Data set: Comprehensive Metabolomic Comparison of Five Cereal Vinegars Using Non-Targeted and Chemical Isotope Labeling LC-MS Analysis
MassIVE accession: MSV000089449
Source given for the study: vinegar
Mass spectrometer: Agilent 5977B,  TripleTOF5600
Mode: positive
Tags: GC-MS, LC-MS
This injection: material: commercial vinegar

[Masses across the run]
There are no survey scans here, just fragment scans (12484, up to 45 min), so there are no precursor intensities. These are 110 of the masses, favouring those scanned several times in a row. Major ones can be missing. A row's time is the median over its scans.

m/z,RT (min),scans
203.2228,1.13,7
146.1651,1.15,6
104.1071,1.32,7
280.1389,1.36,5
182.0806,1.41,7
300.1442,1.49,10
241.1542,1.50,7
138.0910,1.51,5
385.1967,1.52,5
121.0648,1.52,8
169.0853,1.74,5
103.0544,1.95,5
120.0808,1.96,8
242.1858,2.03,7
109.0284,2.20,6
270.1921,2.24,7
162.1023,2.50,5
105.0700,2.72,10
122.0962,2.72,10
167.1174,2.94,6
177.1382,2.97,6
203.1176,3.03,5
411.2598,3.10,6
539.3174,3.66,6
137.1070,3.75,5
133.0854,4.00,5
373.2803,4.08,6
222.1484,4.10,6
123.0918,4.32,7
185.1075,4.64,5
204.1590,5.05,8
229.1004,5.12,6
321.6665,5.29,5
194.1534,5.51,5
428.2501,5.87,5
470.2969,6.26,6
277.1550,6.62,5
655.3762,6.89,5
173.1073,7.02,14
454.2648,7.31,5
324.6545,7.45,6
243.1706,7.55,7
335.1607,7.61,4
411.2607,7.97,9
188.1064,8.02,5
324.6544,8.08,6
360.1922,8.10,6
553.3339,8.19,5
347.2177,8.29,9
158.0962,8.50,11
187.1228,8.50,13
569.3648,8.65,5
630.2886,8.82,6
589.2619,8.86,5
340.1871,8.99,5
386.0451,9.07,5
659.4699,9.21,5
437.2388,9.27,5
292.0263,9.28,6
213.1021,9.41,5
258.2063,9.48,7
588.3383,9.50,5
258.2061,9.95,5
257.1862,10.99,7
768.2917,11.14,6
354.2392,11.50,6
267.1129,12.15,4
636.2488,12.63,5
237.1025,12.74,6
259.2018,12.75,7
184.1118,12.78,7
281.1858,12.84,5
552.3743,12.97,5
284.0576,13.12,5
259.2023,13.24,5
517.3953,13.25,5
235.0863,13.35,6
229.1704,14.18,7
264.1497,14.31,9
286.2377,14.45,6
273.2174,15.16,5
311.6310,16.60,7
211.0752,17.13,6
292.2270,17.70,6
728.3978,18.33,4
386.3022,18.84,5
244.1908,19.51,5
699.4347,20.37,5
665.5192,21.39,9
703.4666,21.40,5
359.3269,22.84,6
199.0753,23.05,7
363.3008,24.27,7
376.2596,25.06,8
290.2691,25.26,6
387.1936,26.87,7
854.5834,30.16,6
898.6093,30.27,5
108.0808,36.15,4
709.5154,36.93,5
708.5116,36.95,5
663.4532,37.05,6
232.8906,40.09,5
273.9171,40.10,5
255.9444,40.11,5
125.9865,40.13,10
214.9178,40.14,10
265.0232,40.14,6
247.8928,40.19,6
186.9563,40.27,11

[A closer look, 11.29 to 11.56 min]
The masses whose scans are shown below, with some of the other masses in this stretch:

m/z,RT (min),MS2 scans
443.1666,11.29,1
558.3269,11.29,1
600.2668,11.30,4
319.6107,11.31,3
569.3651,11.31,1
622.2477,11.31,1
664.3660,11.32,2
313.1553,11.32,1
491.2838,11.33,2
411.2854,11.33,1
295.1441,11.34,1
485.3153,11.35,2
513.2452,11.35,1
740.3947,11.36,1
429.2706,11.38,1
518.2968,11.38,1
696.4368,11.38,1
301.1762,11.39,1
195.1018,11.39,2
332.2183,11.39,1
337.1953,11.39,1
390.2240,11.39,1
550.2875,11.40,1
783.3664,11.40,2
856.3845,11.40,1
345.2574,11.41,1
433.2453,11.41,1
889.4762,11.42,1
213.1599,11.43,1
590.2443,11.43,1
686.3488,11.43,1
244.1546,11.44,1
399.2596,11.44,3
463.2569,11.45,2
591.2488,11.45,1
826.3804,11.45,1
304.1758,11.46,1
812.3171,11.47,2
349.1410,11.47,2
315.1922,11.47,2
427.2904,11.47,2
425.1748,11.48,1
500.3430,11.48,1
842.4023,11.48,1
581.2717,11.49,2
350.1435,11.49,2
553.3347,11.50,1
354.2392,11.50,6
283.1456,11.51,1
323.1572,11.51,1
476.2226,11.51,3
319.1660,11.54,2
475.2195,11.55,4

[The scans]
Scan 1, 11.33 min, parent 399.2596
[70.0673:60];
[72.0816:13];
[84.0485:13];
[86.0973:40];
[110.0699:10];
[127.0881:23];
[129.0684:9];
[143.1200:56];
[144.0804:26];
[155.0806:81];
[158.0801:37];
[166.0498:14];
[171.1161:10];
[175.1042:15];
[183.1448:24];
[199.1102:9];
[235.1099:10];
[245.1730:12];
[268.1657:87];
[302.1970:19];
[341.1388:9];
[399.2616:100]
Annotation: Ion formula probably C19H35N4O5+. Estimated probability 0.57.
Assigned peaks:
399.2616 C19H35N4O5+ precursor
302.1970 C15H28NO5+
268.1657 C13H22N3O3+
199.1102 C12H13N3+•
171.1161 C13H15+
166.0498 C8H8NO3+
155.0806 C7H11N2O2+
144.0804 C10H10N+
86.0973 C5H12N+
72.0816 C4H10N+

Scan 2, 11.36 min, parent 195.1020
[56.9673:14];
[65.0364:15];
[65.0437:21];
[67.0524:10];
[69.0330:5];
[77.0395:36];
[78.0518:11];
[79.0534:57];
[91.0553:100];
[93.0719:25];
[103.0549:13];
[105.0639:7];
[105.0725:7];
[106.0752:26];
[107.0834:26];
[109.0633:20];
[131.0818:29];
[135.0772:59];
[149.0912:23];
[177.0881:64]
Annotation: By mass alone: 103.0549 C8H7+, 91.0553 C7H7+, 77.0395 C6H5+. Often a marker: 91.0553 (benzyl or tropylium); isomers are possible.

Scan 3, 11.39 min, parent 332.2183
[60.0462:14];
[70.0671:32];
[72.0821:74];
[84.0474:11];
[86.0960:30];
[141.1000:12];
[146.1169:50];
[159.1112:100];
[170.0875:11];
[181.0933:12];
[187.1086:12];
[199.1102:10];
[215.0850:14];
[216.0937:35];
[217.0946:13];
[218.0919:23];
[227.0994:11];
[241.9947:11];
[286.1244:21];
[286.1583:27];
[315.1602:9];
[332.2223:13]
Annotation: Ion formula probably C15H30N3O5+.

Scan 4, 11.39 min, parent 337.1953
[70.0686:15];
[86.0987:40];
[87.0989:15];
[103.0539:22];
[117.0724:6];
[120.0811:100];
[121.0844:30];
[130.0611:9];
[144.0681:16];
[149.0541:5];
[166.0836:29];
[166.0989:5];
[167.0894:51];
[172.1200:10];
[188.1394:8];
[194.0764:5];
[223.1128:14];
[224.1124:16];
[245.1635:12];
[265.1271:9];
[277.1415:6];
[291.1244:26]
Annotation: Tentatively Ile-Gly-Phe, CCC(C)C(N)C(=O)NCC(=O)NC(Cc1ccccc1)C(=O)O or a related isomer (C17H25N3O4, [M+H]+). Estimated probability 0.52. Likely class: Polypeptides. What was isolated is the M+1 isotope of that ion.

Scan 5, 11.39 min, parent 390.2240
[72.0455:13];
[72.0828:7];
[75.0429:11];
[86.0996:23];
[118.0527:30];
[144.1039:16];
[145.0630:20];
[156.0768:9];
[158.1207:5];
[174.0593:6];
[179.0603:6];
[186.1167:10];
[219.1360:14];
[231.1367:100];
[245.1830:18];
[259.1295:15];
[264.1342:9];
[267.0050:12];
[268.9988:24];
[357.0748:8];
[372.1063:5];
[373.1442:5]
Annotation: Ion C17H32N3O7+, likely [M+H]+ of C17H31N3O7; structure open. Estimated probability 0.94.
Assigned peaks:
259.1295 C11H19N2O5+
231.1367 C15H19O2+
179.0603 C12H7N2+
156.0768 C6H10N3O2+
145.0630 C8H7N3+•
118.0527 C7H6N2+•
72.0455 C3H6NO+

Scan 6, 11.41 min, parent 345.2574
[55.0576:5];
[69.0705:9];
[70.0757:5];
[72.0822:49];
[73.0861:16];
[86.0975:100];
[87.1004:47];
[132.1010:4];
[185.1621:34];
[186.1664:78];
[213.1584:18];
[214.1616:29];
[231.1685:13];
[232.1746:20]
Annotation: By mass alone: 86.0975 C5H12N+, 69.0705 C5H9+. Often a marker: 86.0975 (leucine or isoleucine immonium); isomers are possible.

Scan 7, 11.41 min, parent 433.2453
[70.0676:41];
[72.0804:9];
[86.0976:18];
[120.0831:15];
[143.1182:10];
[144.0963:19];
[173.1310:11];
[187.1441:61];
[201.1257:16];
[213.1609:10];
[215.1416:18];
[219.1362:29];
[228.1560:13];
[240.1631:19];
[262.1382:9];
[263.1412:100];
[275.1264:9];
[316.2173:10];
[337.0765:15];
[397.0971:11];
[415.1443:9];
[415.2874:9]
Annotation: Ion formula probably C22H33N4O5+. Estimated probability 0.57.
Assigned peaks:
263.1412 C19H19O+
262.1382 C10H20N3O5+
240.1631 C16H20N2+•
219.1362 C12H17N3O+•
213.1609 C11H21N2O2+
201.1257 C12H15N3+•
187.1441 C9H19N2O2+
143.1182 C7H15N2O+
86.0976 C5H12N+
72.0804 C4H10N+
Structure candidates for C22H32N4O5 [M+H]+, most likely first:
CC(N)C(=O)NC(C(=O)N1CCCC1C(=O)NC(Cc1ccccc1)C(=O)O)C(C)C, p=0.18
CC(C)CC(NC(=O)CN)C(=O)N1CCCC1C(=O)NC(Cc1ccccc1)C(=O)O (in silico), p=0.03
CCC(C)C(NC(=O)CN)C(=O)N1CCCC1C(=O)NC(Cc1ccccc1)C(=O)O (in silico), p=0.03
not listed, p=0.76

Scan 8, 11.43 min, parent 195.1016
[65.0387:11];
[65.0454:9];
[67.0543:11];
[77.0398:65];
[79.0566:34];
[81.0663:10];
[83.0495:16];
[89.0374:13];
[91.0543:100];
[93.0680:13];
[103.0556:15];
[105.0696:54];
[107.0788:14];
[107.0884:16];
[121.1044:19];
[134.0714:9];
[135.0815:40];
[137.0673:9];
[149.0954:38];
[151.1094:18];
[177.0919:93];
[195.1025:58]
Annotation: Ion C11H15O3+, likely [M+H]+ of C11H14O3; structure open. This scan alone may not settle the call. Estimated probability 0.88.
Assigned peaks:
195.1025 C11H15O3+ precursor
177.0919 C11H13O2+
149.0954 C10H13O+
135.0815 C9H11O+
105.0696 C8H9+
91.0543 C7H7+
89.0374 C7H5+
83.0495 C5H7O+
77.0398 C6H5+
67.0543 C5H7+
65.0387 C5H5+

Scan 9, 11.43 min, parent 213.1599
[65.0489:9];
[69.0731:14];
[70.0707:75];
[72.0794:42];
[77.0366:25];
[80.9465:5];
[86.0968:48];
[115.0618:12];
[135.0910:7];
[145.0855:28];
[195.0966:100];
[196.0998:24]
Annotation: Composition C11H21N2O2+; not identified further. May be an in-source fragment. Much of the strong signal is not assigned to this ion.

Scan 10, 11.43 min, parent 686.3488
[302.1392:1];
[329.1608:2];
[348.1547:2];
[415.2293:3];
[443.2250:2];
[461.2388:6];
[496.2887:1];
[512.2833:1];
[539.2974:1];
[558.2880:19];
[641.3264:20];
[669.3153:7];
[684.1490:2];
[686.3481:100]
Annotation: Ion C31H49N7NaO9+, likely [M+Na]+ of C31H49N7O9; structure open. Estimated probability 0.98. Likely class: Polypeptides.
Assigned peaks:
686.3481 C31H49N7NaO9+ precursor
641.3264 C30H46N6NaO8+

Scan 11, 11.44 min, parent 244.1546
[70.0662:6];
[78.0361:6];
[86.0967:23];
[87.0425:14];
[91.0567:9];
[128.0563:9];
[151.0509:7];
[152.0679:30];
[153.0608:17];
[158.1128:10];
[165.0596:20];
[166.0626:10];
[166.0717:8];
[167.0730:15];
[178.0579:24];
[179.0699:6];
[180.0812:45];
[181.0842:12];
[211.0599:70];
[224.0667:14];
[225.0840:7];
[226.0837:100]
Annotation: By mass alone: 86.0967 C5H12N+, 70.0662 C4H8N+. Often a marker: 86.0967 (leucine or isoleucine immonium); isomers are possible.

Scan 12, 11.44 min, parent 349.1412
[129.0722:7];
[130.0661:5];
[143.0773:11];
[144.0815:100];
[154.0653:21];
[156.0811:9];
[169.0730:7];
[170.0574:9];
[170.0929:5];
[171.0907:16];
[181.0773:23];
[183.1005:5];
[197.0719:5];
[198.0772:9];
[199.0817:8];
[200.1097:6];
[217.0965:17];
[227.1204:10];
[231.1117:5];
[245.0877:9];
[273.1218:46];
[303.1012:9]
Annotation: By mass alone: 156.0811 C11H10N+, 144.0815 C10H10N+.

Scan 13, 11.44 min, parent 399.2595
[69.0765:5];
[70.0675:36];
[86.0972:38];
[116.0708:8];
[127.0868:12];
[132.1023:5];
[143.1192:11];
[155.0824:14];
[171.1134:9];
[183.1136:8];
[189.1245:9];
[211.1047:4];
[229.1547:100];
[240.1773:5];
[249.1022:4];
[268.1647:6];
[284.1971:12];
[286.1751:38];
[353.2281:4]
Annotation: Ion C19H35N4O5+, likely [M+H]+ of C19H34N4O5; structure open. Estimated probability 0.96. Likely class: Polypeptides.
Assigned peaks:
286.1751 C13H24N3O4+
284.1971 C14H26N3O3+
268.1647 C13H22N3O3+
229.1547 C11H21N2O3+
211.1047 C5H15N4O5+
189.1245 C8H17N2O3+
183.1136 C9H15N2O2+
171.1134 C8H15N2O2+
155.0824 C7H11N2O2+
132.1023 C6H14NO2+
127.0868 C6H11N2O+
116.0708 C5H10NO2+
86.0972 C5H12N+
Structure candidates for C19H34N4O5 [M+H]+, most likely first:
CC(C)CC(N)C(=O)NCC(=O)N1CCCC1C(=O)NC(CC(C)C)C(=O)O (in silico), p=0.04
CCC(C)C(NC(=O)C1CCCN1C(=O)CNC(=O)C(N)CC(C)C)C(=O)O (in silico), p=0.03
CCC(C)C(N)C(=O)NCC(=O)N1CCCC1C(=O)NC(CC(C)C)C(=O)O (in silico), p=0.03
not listed, p=0.90

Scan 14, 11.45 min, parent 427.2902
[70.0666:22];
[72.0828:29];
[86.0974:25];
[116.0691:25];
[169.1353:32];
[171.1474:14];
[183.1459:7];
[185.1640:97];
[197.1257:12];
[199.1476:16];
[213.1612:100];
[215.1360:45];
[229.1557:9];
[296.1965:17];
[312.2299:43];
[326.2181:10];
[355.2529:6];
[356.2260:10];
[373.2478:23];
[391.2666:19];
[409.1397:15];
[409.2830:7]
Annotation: Ion C21H39N4O5+, likely [M+H]+ of C21H38N4O5; structure open. Estimated probability 0.96.
Assigned peaks:
409.2830 C21H37N4O4+
296.1965 C15H26N3O3+
229.1557 C11H21N2O3+
213.1612 C11H21N2O2+
199.1476 C15H19+
197.1257 C5H17N4O4+
185.1640 C10H21N2O+
86.0974 C5H12N+
Structure candidates for C21H38N4O5 [M+H]+, most likely first:
CC(C)CC(NC(=O)C(N)C(C)C)C(=O)NC(C(=O)N1CCCC1C(=O)O)C(C)C (in silico), p=0.09
CCC(C)C(NC(=O)C(N)C(C)C)C(=O)NC(C(=O)N1CCCC1C(=O)O)C(C)C (in silico), p=0.03
not listed, p=0.88

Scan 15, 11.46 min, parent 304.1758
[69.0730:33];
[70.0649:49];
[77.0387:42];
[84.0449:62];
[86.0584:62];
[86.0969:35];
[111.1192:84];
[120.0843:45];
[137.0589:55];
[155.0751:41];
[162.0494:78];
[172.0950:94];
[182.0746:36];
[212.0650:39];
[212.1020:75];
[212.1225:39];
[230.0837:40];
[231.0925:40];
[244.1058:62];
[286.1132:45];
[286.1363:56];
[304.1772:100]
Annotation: By mass alone: 86.0969 C5H12N+, 84.0449 C4H6NO+, 77.0387 C6H5+, 70.0649 C4H8N+. Often a marker: 86.0969 (leucine or isoleucine immonium), 84.0449 (glutamate or glutamine fragment), 70.0649 (proline immonium); isomers are possible.

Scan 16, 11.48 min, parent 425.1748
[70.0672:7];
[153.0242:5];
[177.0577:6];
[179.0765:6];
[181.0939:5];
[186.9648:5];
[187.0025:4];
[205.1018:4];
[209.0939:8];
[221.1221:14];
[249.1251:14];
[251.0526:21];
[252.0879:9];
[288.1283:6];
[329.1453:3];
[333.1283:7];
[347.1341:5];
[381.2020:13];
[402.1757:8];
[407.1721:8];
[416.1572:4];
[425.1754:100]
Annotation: No confident match or formula.

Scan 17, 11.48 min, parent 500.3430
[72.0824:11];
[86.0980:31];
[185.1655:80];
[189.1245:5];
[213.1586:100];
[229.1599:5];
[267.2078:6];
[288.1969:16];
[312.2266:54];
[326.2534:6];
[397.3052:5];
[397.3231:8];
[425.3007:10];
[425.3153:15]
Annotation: Ion C24H46N5O6+, likely [M+H]+ of C24H45N5O6; structure open. Estimated probability 0.95.
Assigned peaks:
425.3153 C22H41N4O4+
425.3007 C23H41N2O5+
326.2534 C16H32N5O2+
267.2078 C15H27N2O2+
229.1599 C16H21O+
189.1245 C8H17N2O3+
185.1655 C10H21N2O+
Structure candidates for C24H45N5O6 [M+H]+, most likely first:
CC(C)CC(N)C(=O)NC(C(=O)NC(C(=O)NC(CC(C)C)C(=O)NCC(=O)O)C(C)C)C(C)C (in silico), p=0.06
CCC(C)C(NC(=O)C(N)C(C)C)C(=O)NC(C(=O)NC(C(=O)NCC(=O)O)C(C)CC)C(C)C, p=0.04
not listed, p=0.90

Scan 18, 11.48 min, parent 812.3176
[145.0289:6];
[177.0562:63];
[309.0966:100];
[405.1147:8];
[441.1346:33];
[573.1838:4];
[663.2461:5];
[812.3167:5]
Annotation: Ion formula probably C34H54NO21+. Estimated probability 0.57.
Assigned peaks:
812.3167 C34H54NO21+ precursor
663.2461 C29H43O17+
441.1346 C27H21O6+
309.0966 C15H17O7+
177.0562 C13H7N+•
145.0289 C9H5O2+

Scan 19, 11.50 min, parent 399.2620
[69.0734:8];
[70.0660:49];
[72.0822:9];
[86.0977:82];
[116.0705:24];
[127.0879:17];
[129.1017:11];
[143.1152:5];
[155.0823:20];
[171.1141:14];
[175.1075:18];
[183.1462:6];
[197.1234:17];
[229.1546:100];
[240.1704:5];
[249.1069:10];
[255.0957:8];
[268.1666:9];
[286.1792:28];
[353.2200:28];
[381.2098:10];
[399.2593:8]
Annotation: Ion C19H35N4O5+, likely [M+H]+ of C19H34N4O5; structure open. Estimated probability 0.94. Likely class: Polypeptides.
Assigned peaks:
399.2593 C19H35N4O5+ precursor
353.2200 C17H29N4O4+
286.1792 C18H24NO2+
268.1666 C13H22N3O3+
255.0957 C11H15N2O5+
240.1704 C12H22N3O2+
229.1546 C11H21N2O3+
197.1234 C5H17N4O4+
175.1075 C7H15N2O3+
171.1141 C8H15N2O2+
155.0823 C7H11N2O2+
129.1017 C6H13N2O+
116.0705 C5H10NO2+
86.0977 C5H12N+
70.0660 C4H8N+
Structure candidates for C19H34N4O5 [M+H]+, most likely first:
CC(C)CC(N)C(=O)NCC(=O)N1CCCC1C(=O)NC(CC(C)C)C(=O)O (in silico), p=0.04
CCC(C)C(NC(=O)C1CCCN1C(=O)CNC(=O)C(N)CC(C)C)C(=O)O (in silico), p=0.03
CCC(C)C(N)C(=O)NCC(=O)N1CCCC1C(=O)NC(CC(C)C)C(=O)O (in silico), p=0.03
not listed, p=0.90

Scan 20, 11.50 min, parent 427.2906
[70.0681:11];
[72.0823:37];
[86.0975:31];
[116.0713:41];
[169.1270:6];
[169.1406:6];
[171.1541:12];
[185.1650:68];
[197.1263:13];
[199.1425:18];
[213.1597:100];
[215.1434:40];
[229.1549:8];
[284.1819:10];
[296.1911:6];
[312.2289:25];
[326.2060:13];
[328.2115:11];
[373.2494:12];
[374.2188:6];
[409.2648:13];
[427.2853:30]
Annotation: Ion C21H39N4O5+, likely [M+H]+ of C21H38N4O5; structure open. Estimated probability 0.95.
Assigned peaks:
328.2115 C17H30NO5+
326.2060 C16H28N3O4+
312.2289 C16H30N3O3+
229.1549 C11H21N2O3+
215.1434 C15H19O+
213.1597 C11H21N2O2+
185.1650 C10H21N2O+
116.0713 C5H10NO2+
86.0975 C5H12N+
Structure candidates for C21H38N4O5 [M+H]+, most likely first:
CC(C)CC(N)C(=O)NC(C(=O)NC(C(=O)N1CCCC1C(=O)O)C(C)C)C(C)C (in silico), p=0.05
CCC(C)C(N)C(=O)NC(C(=O)NC(C(=O)N1CCCC1C(=O)O)C(C)C)C(C)C (in silico), p=0.05
not listed, p=0.90

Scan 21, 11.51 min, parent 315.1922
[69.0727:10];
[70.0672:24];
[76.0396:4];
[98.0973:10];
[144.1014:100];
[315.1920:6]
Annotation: Ion C15H27N2O5+, likely [M+H]+ of C15H26N2O5; structure open. Estimated probability 0.89. Likely class: Carboxylic acids and derivatives.
Assigned peaks:
315.1920 C15H27N2O5+ precursor
144.1014 C7H14NO2+
98.0973 C6H12N+
76.0396 C2H6NO2+

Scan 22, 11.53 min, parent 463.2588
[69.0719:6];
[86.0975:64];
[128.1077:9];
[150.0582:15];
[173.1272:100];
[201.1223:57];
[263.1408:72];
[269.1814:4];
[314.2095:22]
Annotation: Ion C20H39N4O6S+, likely [M+H]+ of C20H38N4O6S; structure open. Estimated probability 0.97.
Assigned peaks:
263.1408 C11H23N2O3S+
201.1223 C9H17N2O3+
173.1272 C8H17N2O2+
150.0582 C5H12NO2S+
128.1077 C7H14NO+
86.0975 C5H12N+

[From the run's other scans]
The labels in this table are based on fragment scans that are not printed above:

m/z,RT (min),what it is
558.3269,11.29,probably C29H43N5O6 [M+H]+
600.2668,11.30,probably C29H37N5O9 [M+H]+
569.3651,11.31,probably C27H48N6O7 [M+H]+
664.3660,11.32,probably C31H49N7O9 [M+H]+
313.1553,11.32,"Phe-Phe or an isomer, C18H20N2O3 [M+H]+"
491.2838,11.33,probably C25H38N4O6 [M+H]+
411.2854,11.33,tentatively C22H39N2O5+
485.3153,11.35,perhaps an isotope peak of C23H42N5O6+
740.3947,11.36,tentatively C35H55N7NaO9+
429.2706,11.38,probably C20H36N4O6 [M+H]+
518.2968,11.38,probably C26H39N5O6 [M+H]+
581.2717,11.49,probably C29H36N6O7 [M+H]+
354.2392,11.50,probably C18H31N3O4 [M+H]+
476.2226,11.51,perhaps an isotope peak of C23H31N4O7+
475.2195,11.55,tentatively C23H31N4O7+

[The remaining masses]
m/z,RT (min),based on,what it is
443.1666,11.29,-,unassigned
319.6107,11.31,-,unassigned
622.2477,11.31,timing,probably [M+Na]+ of the molecule that gives 600.2668 (C29H37N5O9)
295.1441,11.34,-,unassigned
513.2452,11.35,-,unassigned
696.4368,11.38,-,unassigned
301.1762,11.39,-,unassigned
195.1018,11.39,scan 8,probably C11H14O3 [M+H]+
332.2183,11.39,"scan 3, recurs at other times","tentatively C15H30N3O5+ (perhaps background, or a peak's tail)"
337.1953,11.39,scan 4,perhaps an isotope peak of C17H26N3O4+
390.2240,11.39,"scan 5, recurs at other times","probably C17H31N3O7 [M+H]+ (perhaps background, or a peak's tail)"
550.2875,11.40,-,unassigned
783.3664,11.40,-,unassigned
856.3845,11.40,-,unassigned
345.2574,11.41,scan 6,unassigned
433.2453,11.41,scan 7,tentatively C22H33N4O5+
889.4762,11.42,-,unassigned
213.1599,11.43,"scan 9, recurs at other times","probably C11H21N2O2+ (the spectrum may be mixed) (perhaps background, or a peak's tail)"
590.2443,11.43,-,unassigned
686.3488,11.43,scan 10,probably C31H49N7O9 [M+Na]+
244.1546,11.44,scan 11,unassigned
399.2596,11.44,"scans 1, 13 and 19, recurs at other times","probably C19H34N4O5 [M+H]+ (perhaps background, or a peak's tail)"
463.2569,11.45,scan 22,probably C20H38N4O6S [M+H]+
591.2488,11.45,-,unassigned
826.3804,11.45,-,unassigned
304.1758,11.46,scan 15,unassigned
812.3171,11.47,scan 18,tentatively C34H54NO21+
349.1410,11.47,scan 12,unassigned
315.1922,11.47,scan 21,probably C15H26N2O5 [M+H]+
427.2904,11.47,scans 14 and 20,probably C21H38N4O5 [M+H]+
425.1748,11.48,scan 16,unassigned
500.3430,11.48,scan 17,probably C24H45N5O6 [M+H]+
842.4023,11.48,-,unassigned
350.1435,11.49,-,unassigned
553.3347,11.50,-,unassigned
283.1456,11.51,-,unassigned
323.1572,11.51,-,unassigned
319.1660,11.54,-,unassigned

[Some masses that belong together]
- At 11.30 min, 2 masses probably come from one molecule, C29H37N5O9: 600.2668 [M+H]+ and 622.2477 [M+Na]+.